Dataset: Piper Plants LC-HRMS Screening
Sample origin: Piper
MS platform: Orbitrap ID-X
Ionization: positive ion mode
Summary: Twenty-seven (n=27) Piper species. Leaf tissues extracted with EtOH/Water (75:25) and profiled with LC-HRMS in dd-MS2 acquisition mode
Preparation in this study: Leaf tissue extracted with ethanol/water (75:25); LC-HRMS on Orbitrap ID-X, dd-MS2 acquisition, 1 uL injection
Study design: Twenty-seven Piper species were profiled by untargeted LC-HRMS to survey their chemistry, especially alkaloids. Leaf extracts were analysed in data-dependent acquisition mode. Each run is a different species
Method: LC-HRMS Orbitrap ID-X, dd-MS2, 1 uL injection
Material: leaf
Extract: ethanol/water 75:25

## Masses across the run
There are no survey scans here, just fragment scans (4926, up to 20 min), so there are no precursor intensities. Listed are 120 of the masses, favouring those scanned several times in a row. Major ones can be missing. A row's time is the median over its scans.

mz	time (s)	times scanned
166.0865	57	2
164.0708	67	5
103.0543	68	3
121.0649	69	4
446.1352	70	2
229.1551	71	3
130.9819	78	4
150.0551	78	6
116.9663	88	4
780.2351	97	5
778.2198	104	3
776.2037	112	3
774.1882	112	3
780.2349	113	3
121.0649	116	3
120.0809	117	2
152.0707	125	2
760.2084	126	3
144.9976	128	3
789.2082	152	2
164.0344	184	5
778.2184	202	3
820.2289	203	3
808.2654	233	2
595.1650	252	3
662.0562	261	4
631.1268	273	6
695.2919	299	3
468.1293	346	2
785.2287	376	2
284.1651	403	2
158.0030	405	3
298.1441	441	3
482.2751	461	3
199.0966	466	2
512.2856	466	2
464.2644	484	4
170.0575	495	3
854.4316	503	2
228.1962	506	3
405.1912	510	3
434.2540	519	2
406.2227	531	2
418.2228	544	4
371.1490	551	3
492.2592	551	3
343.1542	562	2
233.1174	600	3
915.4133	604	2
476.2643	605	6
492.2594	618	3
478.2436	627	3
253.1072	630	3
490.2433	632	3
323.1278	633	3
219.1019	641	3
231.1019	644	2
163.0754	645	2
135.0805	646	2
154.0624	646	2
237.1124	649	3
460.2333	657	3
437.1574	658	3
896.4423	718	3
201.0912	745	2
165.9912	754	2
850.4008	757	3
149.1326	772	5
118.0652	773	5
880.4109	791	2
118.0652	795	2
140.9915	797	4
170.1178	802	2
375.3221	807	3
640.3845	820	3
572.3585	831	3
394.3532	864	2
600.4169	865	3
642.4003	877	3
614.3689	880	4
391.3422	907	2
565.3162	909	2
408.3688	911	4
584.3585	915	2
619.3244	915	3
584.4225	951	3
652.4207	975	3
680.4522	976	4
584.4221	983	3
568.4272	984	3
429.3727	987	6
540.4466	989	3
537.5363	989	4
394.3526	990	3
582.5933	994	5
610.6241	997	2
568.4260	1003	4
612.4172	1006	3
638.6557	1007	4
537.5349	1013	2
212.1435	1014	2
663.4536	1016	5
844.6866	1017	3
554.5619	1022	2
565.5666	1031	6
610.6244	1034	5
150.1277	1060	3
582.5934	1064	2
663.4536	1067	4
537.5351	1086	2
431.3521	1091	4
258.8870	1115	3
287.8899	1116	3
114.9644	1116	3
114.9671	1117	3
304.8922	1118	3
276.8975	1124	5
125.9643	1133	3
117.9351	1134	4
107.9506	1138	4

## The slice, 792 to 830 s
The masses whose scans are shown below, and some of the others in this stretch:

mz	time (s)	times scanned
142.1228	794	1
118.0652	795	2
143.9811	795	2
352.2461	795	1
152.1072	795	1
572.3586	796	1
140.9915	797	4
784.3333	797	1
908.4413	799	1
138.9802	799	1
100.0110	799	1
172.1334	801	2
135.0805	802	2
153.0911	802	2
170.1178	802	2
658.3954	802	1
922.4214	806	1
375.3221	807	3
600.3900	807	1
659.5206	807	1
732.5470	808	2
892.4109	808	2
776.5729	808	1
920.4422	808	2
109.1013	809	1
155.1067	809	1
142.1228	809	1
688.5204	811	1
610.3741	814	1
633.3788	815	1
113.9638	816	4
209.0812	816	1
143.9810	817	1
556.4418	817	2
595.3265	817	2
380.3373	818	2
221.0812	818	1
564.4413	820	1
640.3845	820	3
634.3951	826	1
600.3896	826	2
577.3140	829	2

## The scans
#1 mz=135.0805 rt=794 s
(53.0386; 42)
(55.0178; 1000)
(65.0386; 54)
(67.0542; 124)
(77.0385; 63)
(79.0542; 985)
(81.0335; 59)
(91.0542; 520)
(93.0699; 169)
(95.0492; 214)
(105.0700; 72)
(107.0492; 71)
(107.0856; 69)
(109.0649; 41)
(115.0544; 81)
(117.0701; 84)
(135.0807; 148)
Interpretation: Ion formula C9H11O+; adduct and structure open.

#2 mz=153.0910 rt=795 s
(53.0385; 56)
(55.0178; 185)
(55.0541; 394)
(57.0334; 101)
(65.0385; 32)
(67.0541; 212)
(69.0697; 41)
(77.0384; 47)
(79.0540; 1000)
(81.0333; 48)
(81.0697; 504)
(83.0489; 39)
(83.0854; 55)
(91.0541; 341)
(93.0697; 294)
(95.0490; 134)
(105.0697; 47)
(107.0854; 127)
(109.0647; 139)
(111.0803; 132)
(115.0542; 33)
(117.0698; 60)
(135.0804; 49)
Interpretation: C9H13O2+; most likely C9H12O2 as [M+H]+. No structure assigned.

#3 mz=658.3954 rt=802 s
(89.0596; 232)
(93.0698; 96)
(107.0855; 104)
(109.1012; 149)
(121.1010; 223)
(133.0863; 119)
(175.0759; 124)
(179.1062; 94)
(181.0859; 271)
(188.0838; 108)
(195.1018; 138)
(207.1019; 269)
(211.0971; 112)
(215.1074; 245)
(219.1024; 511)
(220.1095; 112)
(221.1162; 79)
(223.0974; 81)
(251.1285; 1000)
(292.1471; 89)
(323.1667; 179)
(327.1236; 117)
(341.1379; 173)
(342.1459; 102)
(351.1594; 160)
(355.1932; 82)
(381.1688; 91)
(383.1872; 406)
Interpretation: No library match. No confident formula. Low-mass fragments fit 133.0863 C6H13O3+, 121.1010 C9H13+, 109.1012 C8H13+, 107.0855 C8H11+, 89.0596 C4H9O2+. Possible markers: 89.0596 (polyethylene glycol unit).

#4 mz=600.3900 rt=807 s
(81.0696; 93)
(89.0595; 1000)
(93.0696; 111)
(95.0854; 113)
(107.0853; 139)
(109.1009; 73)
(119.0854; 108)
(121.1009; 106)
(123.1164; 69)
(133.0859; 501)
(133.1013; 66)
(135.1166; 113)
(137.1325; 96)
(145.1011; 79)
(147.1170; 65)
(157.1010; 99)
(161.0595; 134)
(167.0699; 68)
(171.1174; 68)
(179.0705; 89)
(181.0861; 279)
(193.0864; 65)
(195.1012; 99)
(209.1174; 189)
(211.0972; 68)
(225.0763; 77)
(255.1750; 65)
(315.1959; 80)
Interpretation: Ion formula probably C35H54NO7+.

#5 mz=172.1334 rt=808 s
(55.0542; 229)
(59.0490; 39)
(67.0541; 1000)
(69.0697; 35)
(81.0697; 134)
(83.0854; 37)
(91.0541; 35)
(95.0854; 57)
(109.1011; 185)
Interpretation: Ion formula C9H18NO2+; adduct and structure open.

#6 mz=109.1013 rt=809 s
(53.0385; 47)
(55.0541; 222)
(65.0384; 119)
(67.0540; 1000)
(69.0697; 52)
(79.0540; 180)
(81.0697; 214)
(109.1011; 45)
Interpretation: Ion formula C8H13+; adduct and structure open.

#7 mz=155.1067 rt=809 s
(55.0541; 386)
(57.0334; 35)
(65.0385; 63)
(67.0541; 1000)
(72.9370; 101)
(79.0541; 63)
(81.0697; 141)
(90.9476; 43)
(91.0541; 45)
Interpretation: Ion formula C9H15O2+; adduct and structure open.

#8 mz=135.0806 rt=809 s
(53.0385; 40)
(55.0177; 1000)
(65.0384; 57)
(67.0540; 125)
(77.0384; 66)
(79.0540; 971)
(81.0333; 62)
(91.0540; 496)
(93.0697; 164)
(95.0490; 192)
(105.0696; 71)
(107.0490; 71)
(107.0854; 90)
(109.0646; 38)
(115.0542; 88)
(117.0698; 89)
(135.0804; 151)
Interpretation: This mass peaks at the same time as that of scan 2, and the two masses fit one molecule, C9H12O2, as [M+H]+ there and [M+H-H2O]+ here. The ion is then C9H11O+.

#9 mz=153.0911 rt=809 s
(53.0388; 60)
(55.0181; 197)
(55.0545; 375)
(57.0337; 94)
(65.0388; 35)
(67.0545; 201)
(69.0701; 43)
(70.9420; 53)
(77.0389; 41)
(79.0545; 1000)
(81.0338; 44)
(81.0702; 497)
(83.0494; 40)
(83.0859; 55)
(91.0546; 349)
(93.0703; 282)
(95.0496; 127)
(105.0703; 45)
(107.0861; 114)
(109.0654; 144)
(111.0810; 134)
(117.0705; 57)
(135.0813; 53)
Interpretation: C9H13O2+; most likely C9H12O2 as [M+H]+. No structure assigned.

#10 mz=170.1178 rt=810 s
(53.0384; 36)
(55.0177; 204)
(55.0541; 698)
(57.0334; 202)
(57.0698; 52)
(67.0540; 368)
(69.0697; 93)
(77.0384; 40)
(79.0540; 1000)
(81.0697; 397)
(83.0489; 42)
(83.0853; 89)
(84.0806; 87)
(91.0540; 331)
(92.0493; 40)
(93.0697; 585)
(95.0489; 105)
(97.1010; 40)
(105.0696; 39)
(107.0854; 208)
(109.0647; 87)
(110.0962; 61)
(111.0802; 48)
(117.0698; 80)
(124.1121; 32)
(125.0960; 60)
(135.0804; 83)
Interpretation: This mass peaks at the same time as that of scan 2, and together they fit one molecule, C9H12O2, as [M+H]+ there and [M+NH4]+ here. So this ion is probably C9H16NO2+.

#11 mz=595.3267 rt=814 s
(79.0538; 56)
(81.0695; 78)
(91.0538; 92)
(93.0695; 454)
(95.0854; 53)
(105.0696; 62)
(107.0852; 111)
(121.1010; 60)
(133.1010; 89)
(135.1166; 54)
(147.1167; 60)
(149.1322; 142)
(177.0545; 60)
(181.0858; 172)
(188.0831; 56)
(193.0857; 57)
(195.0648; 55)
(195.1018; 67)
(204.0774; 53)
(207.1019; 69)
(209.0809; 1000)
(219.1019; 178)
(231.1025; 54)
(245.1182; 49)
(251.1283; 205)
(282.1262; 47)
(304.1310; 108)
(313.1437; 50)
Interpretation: Assigned product ions: 251.1283 C14H19O4+, 209.0809 C11H13O4+, 93.0695 C7H9+. C35H47O8+ fits the precursor's mass; [M+H]+ of C35H46O8. Structure not assigned.

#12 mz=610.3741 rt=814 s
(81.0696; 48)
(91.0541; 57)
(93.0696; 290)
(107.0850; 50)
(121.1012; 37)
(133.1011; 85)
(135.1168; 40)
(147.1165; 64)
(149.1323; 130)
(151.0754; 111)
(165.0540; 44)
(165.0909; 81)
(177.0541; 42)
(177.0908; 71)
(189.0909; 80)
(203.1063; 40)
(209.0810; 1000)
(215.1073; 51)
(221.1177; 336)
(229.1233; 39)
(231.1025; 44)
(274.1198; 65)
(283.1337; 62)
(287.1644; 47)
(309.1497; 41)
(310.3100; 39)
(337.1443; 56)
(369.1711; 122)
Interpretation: Ion formula probably C36H52NO7+.

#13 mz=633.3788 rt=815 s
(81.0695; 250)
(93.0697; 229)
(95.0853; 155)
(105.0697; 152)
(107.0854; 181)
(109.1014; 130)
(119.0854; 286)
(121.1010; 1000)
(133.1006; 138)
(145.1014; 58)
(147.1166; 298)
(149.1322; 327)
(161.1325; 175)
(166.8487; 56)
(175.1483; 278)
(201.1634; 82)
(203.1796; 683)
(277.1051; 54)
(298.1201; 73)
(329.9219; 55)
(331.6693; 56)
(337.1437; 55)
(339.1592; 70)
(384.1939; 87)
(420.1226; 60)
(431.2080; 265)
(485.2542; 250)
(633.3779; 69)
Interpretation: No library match. Ranked ion formulas (unconfirmed): C39H53O7+ 0.88. Top candidate: [M+H]+ of C39H52O7. If C39H53O7+: fragments: 203.1796 C15H23+, 149.1322 C11H17+, 121.1010 C9H13+.

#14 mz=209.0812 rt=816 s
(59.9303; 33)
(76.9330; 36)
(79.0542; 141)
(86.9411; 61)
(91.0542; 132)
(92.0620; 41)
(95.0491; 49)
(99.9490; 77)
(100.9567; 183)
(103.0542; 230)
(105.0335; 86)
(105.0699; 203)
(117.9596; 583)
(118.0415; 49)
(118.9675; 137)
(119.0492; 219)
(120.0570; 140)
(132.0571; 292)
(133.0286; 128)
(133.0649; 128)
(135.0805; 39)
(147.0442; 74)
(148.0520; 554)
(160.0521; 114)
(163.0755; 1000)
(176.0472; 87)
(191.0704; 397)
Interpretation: Peaks explained: 191.0704 C11H11O3+, 163.0755 C10H11O2+, 103.0542 C8H7+. Ion formula C11H13O4+; adduct and structure open. Class: Cinnamic acids and derivatives.

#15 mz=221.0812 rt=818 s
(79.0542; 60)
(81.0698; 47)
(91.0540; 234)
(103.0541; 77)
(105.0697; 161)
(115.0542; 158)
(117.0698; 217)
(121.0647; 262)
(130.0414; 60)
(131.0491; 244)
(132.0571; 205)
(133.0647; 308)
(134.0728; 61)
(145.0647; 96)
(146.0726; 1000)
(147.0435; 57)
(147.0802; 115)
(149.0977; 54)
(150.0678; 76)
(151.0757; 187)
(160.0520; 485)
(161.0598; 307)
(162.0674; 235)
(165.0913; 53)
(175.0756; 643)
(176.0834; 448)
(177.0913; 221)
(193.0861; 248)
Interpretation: Fragment formulas: 175.0756 C11H11O2+, 133.0647 C9H9O+. Ion formula C12H13O4+; adduct and structure open.

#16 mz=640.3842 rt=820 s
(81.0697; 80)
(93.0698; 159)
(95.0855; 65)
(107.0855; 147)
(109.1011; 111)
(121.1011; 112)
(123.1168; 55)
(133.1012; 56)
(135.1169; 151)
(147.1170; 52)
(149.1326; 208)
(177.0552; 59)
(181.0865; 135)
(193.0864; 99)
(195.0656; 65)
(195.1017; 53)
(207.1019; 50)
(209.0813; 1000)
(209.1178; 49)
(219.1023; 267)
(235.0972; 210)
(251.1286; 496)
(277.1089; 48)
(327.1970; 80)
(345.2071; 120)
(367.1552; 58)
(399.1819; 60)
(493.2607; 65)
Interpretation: Assigned product ions: 219.1023 C13H15O3+, 209.0813 C11H13O4+. C37H54NO8+; most likely C37H50O8 as [M+NH4]+. No structure assigned.

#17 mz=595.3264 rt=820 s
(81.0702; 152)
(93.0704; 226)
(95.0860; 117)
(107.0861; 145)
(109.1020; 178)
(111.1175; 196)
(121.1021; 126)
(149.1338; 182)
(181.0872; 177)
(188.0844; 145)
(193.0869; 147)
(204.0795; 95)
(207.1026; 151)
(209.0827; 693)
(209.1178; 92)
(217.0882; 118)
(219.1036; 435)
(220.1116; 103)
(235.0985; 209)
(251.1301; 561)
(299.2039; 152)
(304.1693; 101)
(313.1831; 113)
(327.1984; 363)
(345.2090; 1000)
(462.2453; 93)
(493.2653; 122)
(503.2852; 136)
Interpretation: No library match. No confident formula. Low-mass fragments fit 81.0702 C6H9+.

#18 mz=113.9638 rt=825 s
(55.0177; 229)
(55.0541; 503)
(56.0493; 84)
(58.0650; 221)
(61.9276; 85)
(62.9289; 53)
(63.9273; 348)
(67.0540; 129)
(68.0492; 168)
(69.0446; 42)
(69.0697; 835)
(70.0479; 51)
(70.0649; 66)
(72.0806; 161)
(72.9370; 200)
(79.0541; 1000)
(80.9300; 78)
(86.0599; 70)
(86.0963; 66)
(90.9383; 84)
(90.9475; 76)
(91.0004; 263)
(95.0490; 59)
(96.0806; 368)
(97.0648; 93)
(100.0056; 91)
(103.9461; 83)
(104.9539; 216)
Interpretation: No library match. No confident formula.

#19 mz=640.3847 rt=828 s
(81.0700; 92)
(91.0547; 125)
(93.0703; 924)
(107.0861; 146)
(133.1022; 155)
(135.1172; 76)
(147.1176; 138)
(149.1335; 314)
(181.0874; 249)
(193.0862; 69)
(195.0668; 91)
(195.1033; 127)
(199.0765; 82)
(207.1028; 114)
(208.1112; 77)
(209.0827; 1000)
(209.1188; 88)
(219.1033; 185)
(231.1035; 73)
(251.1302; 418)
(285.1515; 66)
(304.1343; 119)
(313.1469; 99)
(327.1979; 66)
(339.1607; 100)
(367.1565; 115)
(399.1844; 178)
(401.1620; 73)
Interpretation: Assigned product ions: 107.0861 C8H11+, 93.0703 C7H9+. Ion formula C37H54NO8+; adduct and structure open.

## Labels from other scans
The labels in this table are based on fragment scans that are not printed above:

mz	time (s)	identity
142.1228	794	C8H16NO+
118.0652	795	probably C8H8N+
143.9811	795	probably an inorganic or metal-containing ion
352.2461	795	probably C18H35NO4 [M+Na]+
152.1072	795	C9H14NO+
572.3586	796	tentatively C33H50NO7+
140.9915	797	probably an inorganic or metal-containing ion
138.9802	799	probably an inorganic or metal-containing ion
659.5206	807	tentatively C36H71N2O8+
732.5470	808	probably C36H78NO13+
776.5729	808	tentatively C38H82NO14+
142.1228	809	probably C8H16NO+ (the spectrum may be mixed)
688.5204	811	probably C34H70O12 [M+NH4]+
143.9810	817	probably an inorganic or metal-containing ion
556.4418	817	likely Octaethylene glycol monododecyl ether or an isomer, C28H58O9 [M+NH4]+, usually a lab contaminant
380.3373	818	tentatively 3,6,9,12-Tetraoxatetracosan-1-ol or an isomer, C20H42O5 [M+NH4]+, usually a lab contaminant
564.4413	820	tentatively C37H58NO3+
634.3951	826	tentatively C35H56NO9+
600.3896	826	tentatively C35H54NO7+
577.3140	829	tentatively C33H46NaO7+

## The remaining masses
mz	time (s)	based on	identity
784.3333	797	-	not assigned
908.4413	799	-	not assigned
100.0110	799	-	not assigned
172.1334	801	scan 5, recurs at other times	C9H18NO2+ (perhaps background, or a peak's tail)
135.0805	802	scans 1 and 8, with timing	probably [M+H-H2O]+ of the molecule that gives 153.0911 (C9H12O2)
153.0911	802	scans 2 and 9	probably C9H12O2 [M+H]+
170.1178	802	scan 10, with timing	probably [M+NH4]+ of the molecule that gives 153.0911 (C9H12O2)
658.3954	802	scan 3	not assigned
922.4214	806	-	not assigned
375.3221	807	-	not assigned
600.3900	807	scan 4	tentatively C35H54NO7+
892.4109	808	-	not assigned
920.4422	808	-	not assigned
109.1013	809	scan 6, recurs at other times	C8H13+ (perhaps background, or a peak's tail)
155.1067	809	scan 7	C9H15O2+
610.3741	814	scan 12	tentatively C36H52NO7+
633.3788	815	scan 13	not assigned
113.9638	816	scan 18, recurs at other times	not assigned (perhaps background, or a peak's tail)
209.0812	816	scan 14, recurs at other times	C11H13O4+ (perhaps background, or a peak's tail)
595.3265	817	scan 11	probably C35H46O8 [M+H]+
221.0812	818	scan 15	C12H13O4+
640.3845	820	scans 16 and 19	probably C37H50O8 [M+NH4]+

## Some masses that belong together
- At 802 s, 3 masses probably come from one molecule, C9H12O2: 153.0911 [M+H]+, 170.1178 [M+NH4]+ and 135.0805 [M+H-H2O]+.